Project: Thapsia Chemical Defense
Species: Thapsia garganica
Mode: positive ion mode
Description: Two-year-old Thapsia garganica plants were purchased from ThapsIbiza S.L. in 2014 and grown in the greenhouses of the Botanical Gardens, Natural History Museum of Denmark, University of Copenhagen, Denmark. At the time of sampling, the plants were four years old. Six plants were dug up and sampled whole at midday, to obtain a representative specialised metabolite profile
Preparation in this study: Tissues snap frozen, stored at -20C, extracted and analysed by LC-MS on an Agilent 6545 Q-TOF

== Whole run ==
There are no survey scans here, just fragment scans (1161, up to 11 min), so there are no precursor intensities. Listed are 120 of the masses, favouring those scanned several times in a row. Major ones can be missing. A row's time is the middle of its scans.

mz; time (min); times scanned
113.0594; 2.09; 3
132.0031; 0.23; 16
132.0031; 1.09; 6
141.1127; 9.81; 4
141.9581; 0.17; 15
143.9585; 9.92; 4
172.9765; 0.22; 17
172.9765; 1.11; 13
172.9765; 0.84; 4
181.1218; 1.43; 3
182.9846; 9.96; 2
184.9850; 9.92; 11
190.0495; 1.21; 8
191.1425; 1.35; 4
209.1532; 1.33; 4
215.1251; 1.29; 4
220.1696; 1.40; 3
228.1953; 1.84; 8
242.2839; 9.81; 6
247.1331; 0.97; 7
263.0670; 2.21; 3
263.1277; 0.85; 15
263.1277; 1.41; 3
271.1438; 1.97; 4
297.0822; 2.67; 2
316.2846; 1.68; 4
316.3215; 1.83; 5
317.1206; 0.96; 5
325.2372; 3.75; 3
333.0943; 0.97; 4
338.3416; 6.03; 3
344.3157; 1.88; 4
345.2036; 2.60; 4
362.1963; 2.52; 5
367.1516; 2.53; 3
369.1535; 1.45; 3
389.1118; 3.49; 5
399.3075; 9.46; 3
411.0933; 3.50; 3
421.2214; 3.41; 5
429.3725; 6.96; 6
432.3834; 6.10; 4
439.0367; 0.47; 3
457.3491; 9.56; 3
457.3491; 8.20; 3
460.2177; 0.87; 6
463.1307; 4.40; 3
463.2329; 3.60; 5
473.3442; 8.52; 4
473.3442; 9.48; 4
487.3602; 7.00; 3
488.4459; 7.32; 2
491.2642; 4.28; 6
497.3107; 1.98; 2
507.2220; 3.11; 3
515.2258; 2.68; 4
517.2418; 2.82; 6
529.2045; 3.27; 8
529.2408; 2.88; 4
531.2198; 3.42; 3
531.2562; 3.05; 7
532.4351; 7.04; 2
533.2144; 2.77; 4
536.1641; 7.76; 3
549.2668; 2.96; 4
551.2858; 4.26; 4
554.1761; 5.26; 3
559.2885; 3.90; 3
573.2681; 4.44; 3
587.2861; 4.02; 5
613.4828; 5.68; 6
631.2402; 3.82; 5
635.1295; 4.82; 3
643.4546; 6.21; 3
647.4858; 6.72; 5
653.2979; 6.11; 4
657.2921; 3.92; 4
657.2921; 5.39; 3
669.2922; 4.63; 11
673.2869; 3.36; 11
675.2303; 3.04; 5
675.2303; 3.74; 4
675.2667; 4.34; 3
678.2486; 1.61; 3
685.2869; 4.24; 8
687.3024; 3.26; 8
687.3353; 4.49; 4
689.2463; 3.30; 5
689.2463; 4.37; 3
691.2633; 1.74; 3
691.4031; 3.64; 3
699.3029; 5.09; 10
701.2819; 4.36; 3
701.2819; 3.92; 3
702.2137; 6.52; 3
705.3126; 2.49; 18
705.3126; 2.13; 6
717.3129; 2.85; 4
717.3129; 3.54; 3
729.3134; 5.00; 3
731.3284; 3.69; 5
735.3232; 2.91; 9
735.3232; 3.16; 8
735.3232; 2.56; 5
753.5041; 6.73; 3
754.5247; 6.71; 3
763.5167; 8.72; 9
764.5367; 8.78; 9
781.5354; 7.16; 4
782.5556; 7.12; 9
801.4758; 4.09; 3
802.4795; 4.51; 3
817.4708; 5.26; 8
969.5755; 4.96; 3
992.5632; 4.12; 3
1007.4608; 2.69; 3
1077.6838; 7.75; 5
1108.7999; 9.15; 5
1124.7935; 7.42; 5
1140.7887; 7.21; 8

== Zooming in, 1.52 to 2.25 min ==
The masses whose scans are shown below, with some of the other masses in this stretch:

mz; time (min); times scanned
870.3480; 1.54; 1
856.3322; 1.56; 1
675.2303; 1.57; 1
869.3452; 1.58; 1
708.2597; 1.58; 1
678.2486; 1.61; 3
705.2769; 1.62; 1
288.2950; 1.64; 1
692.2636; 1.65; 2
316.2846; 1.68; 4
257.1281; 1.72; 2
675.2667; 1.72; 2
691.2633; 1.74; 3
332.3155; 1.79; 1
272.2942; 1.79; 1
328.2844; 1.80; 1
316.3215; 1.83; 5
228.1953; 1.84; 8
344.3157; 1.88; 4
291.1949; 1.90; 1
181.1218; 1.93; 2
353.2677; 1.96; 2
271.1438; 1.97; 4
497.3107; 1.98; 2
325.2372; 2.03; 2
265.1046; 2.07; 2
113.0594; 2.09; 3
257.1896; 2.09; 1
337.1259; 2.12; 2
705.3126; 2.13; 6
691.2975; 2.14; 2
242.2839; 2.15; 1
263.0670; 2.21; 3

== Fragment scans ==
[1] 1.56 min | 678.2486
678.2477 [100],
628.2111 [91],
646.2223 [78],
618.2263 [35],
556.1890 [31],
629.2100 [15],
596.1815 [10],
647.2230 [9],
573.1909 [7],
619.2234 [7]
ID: Neutral losses: CH4O to 646.2223, C2H4O2 to 618.2263. Candidate ion formulas, none certain: C31H40N3O14+ 0.13.

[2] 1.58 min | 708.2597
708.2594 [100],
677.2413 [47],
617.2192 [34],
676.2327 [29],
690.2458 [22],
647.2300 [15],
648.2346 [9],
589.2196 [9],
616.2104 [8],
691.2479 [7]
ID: Neutral losses: H2O to 690.2458, CH4O to 676.2327, C2H4O2 to 648.2346. Candidate ion formulas, none certain: C33H40F2N3O12+ 0.74; C32H42N3O15+ 0.25. The first would be C33H39F2N3O12 as [M+H]+. If C33H40F2N3O12+: fragments: 690.2458 C33H38F2N3O11+, 676.2327 C32H36F2N3O11+, 648.2346 C31H36F2N3O10+, 617.2192 C32H35F2O10+.

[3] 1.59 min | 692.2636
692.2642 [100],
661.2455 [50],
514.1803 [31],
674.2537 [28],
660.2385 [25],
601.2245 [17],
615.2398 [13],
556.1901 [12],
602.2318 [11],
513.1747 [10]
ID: Neutral losses: H2O to 674.2537, CH4O to 660.2385. Candidate ion formulas, none certain: C32H42N3O14+ 0.18.

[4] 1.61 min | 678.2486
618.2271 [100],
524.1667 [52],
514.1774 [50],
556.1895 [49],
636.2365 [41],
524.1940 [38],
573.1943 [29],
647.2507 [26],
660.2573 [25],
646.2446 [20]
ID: Neutral losses: C2H2O to 636.2365, C2H4O2 to 618.2271.

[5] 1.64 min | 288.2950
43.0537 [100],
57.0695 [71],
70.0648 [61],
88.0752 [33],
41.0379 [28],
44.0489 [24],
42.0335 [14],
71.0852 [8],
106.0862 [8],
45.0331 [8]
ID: Low-mass fragments fit 88.0752 C4H10NO+, 71.0852 C5H11+, 70.0648 C4H8N+, 57.0695 C4H9+, 45.0331 C2H5O+, 44.0489 C2H6N+, 43.0537 C3H7+, 42.0335 C2H4N+, 41.0379 C3H5+. Commonly read as 70.0648 (proline immonium), though other structures fit.

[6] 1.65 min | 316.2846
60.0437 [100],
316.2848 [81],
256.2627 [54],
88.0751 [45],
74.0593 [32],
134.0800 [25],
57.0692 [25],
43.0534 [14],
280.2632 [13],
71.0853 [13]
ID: Ion C18H38NO3+, likely [M+H]+ of C18H37NO3; structure open. Estimated probability 0.81.
Annotated peaks: 43.0534: C3H7+ | 57.0692: C4H9+ | 60.0437: C2H6NO+ | 71.0853: C5H11+ | 74.0593: C3H8NO+ | 88.0751: C4H10NO+ | 134.0800: C5H12NO3+ | 256.2627: C16H34NO+ (C2H4O2 lost) | 280.2632: C18H34NO+ (2 H2O lost) | 316.2848: C18H38NO3+ precursor

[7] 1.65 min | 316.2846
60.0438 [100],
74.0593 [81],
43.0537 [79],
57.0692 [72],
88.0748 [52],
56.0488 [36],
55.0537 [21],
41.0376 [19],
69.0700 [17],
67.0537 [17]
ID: Ion C18H38NO3+, likely [M+H]+ of C18H37NO3; structure open. Estimated probability 0.76.
Annotated peaks: 41.0376: C3H5+ | 43.0537: C3H7+ | 55.0537: C4H7+ | 56.0488: C3H6N+ | 57.0692: C4H9+ | 60.0438: C2H6NO+ | 67.0537: C5H7+ | 69.0700: C5H9+ | 74.0593: C3H8NO+ | 88.0748: C4H10NO+

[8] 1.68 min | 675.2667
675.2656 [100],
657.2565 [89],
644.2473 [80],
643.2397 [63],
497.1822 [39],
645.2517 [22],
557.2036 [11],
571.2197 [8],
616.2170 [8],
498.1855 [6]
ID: Neutral losses: H2O to 657.2565, CH4O to 643.2397. Candidate ion formulas, none certain: C34H43O14+ 0.74. The first would be C34H42O14 as [M+H]+. If C34H43O14+: peaks explained: 657.2565 C34H41O13+, 643.2397 C33H39O13+, 571.2197 C30H35O11+, 557.2036 C29H33O11+.

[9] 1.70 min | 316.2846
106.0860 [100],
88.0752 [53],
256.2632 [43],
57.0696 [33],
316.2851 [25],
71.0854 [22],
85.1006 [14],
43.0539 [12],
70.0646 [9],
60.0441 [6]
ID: Ion C18H38NO3+, likely [M+H]+ of C18H37NO3; structure open. Estimated probability 0.71.
Ranked candidates for C18H37NO3 [M+H]+: N,N-bis(2-hydroxyethyl)tetradecanamide, CCCCCCCCCCCCCC(=O)N(CCO)CCO, p=0.25 | not listed, p=0.75
Annotated peaks: 43.0539: C3H7+ | 57.0696: C4H9+ | 60.0441: C2H6NO+ | 70.0646: C4H8N+ | 71.0854: C5H11+ | 85.1006: C6H13+ | 88.0752: C4H10NO+ | 106.0860: C4H12NO2+ | 256.2632: C16H34NO+ (C2H4O2 lost) | 316.2851: C18H38NO3+ precursor

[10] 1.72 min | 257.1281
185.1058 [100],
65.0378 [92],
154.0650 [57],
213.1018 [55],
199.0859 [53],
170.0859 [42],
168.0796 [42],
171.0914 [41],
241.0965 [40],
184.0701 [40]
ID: Candidate ion formulas, none certain: C15H17N2O2+ 0.61. The first would be C15H16N2O2 as [M+H]+. If C15H17N2O2+: assigned product ions: 241.0965 C14H13N2O2+, 213.1018 C13H13N2O+, 199.0859 C12H11N2O+, 185.1058 C12H13N2+, 171.0914 C11H11N2+, 168.0796 C12H10N+, 154.0650 C11H8N+, 65.0378 C5H5+.

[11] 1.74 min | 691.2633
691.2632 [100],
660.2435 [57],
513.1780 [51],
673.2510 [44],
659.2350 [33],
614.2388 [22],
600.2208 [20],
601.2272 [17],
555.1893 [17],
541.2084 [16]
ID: Neutral losses: H2O to 673.2510, CH4O to 659.2350. Candidate ion formulas, none certain: C38H40N2NaO9+ 0.50; C40H39N2O9+ 0.20; C31H47O15S+ 0.11. The first would be C38H40N2O9 as [M+Na]+. If C38H40N2NaO9+: assigned product ions: 673.2510 C38H38N2NaO8+, 659.2350 C37H36N2NaO8+.

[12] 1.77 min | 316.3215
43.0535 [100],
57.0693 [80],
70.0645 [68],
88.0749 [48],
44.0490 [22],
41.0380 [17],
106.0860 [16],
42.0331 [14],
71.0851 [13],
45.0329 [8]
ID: Ion C19H42NO2+, likely [M+H]+ of C19H41NO2; structure open. Estimated probability 0.94. Class: Organonitrogen compounds.
Ranked candidates for C19H41NO2 [M+H]+: 2-[2-hydroxyethyl(pentadecyl)amino]ethanol, CCCCCCCCCCCCCCCN(CCO)CCO, p=0.44 | 2-[2-hydroxyethyl(13-methyltetradecyl)amino]ethanol, CC(C)CCCCCCCCCCCCN(CCO)CCO, p=0.04 | not listed, p=0.52
Annotated peaks: 41.0380: C3H5+ | 42.0331: C2H4N+ | 43.0535: C3H7+ | 44.0490: C2H6N+ | 45.0329: C2H5O+ | 57.0693: C4H9+ | 70.0645: C4H8N+ | 71.0851: C5H11+ | 88.0749: C4H10NO+ | 106.0860: C4H12NO2+

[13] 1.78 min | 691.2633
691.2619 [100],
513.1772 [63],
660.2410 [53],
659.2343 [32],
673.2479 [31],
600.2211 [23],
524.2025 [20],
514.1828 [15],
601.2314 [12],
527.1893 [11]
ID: Neutral losses: H2O to 673.2479, CH4O to 659.2343. Candidate ion formulas, none certain: C38H40N2NaO9+ 0.14.

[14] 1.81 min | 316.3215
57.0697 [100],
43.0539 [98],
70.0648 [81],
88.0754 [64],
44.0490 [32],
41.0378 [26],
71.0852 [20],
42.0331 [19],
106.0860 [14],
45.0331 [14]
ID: Ion C19H42NO2+, likely [M+H]+ of C19H41NO2; structure open. Estimated probability 0.94.
Ranked candidates for C19H41NO2 [M+H]+: 2-[2-hydroxyethyl(pentadecyl)amino]ethanol, CCCCCCCCCCCCCCCN(CCO)CCO, p=0.44 | 2-[2-hydroxyethyl(13-methyltetradecyl)amino]ethanol, CC(C)CCCCCCCCCCCCN(CCO)CCO, p=0.04 | not listed, p=0.52
Annotated peaks: 41.0378: C3H5+ | 42.0331: C2H4N+ | 43.0539: C3H7+ | 44.0490: C2H6N+ | 45.0331: C2H5O+ | 57.0697: C4H9+ | 70.0648: C4H8N+ | 71.0852: C5H11+ | 88.0754: C4H10NO+ | 106.0860: C4H12NO2+

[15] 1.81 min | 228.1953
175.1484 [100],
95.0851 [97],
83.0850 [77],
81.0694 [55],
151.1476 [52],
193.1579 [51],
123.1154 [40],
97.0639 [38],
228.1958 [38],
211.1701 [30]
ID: Composition C13H26NO2+; not identified further. Estimated probability 1.00. Class: Fatty Acyls.
Annotated peaks: 81.0694: C6H9+ | 83.0850: C6H11+ | 95.0851: C7H11+ | 97.0639: C6H9O+ | 123.1154: C9H15+ | 151.1476: C11H19+ (C2H7NO2 lost) | 175.1484: C13H19+ (2 H2O + NH3 lost) | 193.1579: C13H21O+ (H2O + NH3 lost) | 211.1701: C13H23O2+ (NH3 lost) | 228.1958: C13H26NO2+ precursor

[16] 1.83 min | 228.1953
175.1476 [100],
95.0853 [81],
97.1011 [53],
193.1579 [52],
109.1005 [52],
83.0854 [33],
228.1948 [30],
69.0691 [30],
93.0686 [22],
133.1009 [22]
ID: Composition C13H26NO2+; not identified further. Estimated probability 1.00. Class: Fatty Acyls.
Annotated peaks: 69.0691: C5H9+ | 83.0854: C6H11+ | 93.0686: C7H9+ | 95.0853: C7H11+ | 97.1011: C7H13+ | 109.1005: C8H13+ | 133.1009: C10H13+ | 175.1476: C13H19+ (2 H2O + NH3 lost) | 193.1579: C13H21O+ (H2O + NH3 lost) | 228.1948: C13H26NO2+ precursor

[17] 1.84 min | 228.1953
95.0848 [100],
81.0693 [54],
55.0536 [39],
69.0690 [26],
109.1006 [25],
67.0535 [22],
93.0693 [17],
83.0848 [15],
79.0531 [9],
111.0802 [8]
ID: Composition C13H26NO2+; not identified further. Estimated probability 1.00.
Annotated peaks: 55.0536: C4H7+ | 67.0535: C5H7+ | 69.0690: C5H9+ | 79.0531: C6H7+ | 81.0693: C6H9+ | 83.0848: C6H11+ | 93.0693: C7H9+ | 95.0848: C7H11+ | 109.1006: C8H13+ | 111.0802: C7H11O+

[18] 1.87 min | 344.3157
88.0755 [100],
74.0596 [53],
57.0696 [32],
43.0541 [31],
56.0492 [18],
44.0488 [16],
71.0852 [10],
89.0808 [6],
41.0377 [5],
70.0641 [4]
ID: Ion C20H42NO3+, likely [M+H]+ of C20H41NO3; structure open. Estimated probability 0.83.
Annotated peaks: 41.0377: C3H5+ | 43.0541: C3H7+ | 44.0488: C2H6N+ | 56.0492: C3H6N+ | 57.0696: C4H9+ | 70.0641: C4H8N+ | 71.0852: C5H11+ | 74.0596: C3H8NO+ | 88.0755: C4H10NO+

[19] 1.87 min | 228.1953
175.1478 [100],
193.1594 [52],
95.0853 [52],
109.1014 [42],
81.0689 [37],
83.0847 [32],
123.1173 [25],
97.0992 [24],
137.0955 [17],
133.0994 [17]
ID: Composition C13H26NO2+; not identified further. Estimated probability 0.98. Class: Fatty Acyls. A better scan would help confirm this.
Annotated peaks: 81.0689: C6H9+ | 83.0847: C6H11+ | 95.0853: C7H11+ | 109.1014: C8H13+ | 123.1173: C9H15+ | 175.1478: C13H19+ (2 H2O + NH3 lost) | 193.1594: C13H21O+ (H2O + NH3 lost)

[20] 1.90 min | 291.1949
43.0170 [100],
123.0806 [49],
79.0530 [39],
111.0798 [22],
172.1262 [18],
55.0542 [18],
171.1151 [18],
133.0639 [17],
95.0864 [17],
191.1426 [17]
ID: Tentative composition C18H27O3+. Estimated probability 0.86.
Ranked candidates for C18H26O3 [M+H]+: oxabolone, CC12CCC3C4CCC(=O)C(O)=C4CCC3C1CCC2O, p=0.26 | not listed, p=0.74
Annotated peaks: 43.0170: C2H3O+ | 55.0542: C4H7+ | 79.0530: C6H7+ | 95.0864: C7H11+ | 111.0798: C7H11O+ | 123.0806: C8H11O+ | 133.0639: C9H9O+ | 191.1426: C13H19O+

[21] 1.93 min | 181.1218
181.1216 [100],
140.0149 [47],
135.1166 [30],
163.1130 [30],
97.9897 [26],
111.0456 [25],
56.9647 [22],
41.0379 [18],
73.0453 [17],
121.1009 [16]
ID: Ion C11H17O2+, likely [M+H]+ of C11H16O2; structure open.

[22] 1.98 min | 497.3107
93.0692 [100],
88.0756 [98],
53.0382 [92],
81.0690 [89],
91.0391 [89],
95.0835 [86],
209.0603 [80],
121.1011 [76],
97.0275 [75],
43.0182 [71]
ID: Low-mass fragments fit 121.1011 C9H13+, 93.0692 C7H9+, 91.0391 C3H7O3+, 88.0756 C4H10NO+, 53.0382 C4H5+, 43.0182 C2H3O+.

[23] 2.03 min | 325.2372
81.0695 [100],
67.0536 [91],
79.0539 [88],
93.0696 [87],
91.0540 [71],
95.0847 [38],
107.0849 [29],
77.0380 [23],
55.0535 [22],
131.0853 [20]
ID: Likely the lipid MG 16:3 (C19H32O4, [M+H]+). Estimated probability 0.81.
Annotated peaks: 55.0535: C4H7+ | 67.0536: C5H7+ | 77.0380: C6H5+ | 79.0539: C6H7+ | 81.0695: C6H9+ | 91.0540: C7H7+ | 93.0696: C7H9+ | 95.0847: C7H11+ | 107.0849: C8H11+ | 131.0853: C10H11+

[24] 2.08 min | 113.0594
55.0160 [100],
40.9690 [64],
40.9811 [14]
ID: Tentative composition C6H9O2+. A better scan would help confirm this. Some main peaks are unassigned, so the spectrum may be mixed.

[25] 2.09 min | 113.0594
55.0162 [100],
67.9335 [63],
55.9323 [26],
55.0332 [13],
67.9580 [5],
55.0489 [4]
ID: Tentative composition C6H9O2+. Some main peaks are unassigned, so the spectrum may be mixed.

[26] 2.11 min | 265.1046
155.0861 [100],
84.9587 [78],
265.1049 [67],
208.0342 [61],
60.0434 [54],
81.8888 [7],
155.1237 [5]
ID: Tentative composition C12H18NaO5+. A better scan would help confirm this. Some main peaks are unassigned, so the spectrum may be mixed.

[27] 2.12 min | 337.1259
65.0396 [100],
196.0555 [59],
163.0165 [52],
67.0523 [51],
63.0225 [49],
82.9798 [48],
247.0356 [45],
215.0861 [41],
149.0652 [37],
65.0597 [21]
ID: Composition C15H22NaO7+; not identified further. A better scan would help confirm this.

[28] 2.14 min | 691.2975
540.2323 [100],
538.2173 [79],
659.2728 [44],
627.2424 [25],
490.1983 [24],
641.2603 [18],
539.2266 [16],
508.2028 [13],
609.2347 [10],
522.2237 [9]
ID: Ion C36H43N4O10+, likely [M+H]+ of C36H42N4O10; structure open. Estimated probability 0.76. Class: Tetrapyrroles and derivatives.
Ranked candidates for C36H42N4O10 [M+H]+: COC(=O)CCC1C(=C2c3[nH]c(Cc4[nH]c(C=O)c(C)c4CCO)c(C)c3C(=O)C2C(=O)OC)N=C(C=C2NC(=O)C(C(O)CO)=C2C)C1C (in silico), p=0.17 | not listed, p=0.83
Annotated peaks: 490.1983: C27H28N3O6+ | 540.2323: C28H34N3O8+ | 609.2347: C34H33N4O7+ | 627.2424: C34H35N4O8+ | 641.2603: C35H37N4O8+ | 659.2728: C35H39N4O9+ (CH4O lost)

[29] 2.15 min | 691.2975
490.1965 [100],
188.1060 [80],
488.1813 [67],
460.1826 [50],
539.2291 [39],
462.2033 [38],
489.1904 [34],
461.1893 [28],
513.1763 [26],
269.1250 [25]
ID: Ion C36H43N4O10+, likely [M+H]+ of C36H42N4O10; structure open. A better scan would help confirm this. Estimated probability 0.74.
Ranked candidates for C36H42N4O10 [M+H]+: COC(=O)CCC1C(=C2c3[nH]c(Cc4[nH]c(C=O)c(C)c4CCO)c(C)c3C(=O)C2C(=O)OC)N=C(C=C2NC(=O)C(C(O)CO)=C2C)C1C (in silico), p=0.12 | not listed, p=0.88
Annotated peaks: 188.1060: C12H14NO+ | 488.1813: C27H26N3O6+ | 489.1904: C29H29O7+ | 490.1965: C27H28N3O6+

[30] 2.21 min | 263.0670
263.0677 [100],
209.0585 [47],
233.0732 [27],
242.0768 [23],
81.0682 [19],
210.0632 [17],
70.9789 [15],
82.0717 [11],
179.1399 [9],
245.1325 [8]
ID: Tentative composition C15H12NaO3+. A better scan would help confirm this.

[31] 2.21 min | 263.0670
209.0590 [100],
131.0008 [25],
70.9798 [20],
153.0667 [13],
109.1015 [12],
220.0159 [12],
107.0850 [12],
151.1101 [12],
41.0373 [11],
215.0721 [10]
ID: Composition C15H12NaO3+; not identified further. A better scan would help confirm this.

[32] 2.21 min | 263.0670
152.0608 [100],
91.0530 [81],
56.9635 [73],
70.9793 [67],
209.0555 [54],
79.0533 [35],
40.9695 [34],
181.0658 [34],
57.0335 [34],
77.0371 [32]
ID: [M+Na]+ of C15H12O3; a weak lead is Methyl 2-benzoylbenzoate, COC(=O)c1ccccc1C(=O)c1ccccc1 or something close to it. Estimated probability 0.58.
Ranked candidates for C15H12O3 [M+Na]+: Methyl 2-benzoylbenzoate, COC(=O)c1ccccc1C(=O)c1ccccc1, p=0.46 | not listed, p=0.54
Annotated peaks: 57.0335: C3H5O+ | 79.0533: C6H7+ | 91.0530: C7H7+ | 152.0608: C12H8+• | 209.0555: C12H10NaO2+ (C3H2O lost)

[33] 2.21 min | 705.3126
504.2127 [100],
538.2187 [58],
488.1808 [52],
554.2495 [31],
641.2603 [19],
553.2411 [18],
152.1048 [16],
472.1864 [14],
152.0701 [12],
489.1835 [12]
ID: Candidate ion formulas, none certain: C38H49N4O5S2+ 0.24.

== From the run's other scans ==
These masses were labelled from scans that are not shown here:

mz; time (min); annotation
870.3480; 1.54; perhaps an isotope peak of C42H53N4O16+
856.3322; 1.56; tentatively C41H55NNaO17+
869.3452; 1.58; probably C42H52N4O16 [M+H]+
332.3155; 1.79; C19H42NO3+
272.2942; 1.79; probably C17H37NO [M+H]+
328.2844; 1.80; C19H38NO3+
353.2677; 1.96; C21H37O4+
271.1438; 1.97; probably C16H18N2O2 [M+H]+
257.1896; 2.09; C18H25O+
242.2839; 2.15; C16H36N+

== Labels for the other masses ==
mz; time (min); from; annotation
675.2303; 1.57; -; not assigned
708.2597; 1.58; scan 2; not assigned
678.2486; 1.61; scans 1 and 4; not assigned
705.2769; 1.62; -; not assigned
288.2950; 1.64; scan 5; not assigned
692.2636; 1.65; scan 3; not assigned
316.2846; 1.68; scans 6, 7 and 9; probably C18H37NO3 [M+H]+
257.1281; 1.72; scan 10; not assigned
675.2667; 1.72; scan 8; not assigned
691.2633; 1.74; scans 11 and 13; not assigned
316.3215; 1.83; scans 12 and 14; probably C19H41NO2 [M+H]+
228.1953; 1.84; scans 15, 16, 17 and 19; C13H26NO2+
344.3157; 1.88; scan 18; probably C20H41NO3 [M+H]+
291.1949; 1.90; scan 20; tentatively C18H27O3+
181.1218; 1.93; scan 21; probably C11H16O2 [M+H]+
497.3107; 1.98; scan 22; not assigned
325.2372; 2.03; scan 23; likely MG 16:3, C19H32O4 [M+H]+
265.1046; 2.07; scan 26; tentatively C12H18NaO5+ (the spectrum may be mixed)
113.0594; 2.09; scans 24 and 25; tentatively C6H9O2+ (the spectrum may be mixed)
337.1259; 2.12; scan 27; probably C15H22NaO7+
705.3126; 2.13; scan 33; not assigned
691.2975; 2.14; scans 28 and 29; probably C36H42N4O10 [M+H]+
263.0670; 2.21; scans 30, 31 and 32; tentatively Methyl 2-benzoylbenzoate or an isomer, C15H12O3 [M+Na]+, usually a lab contaminant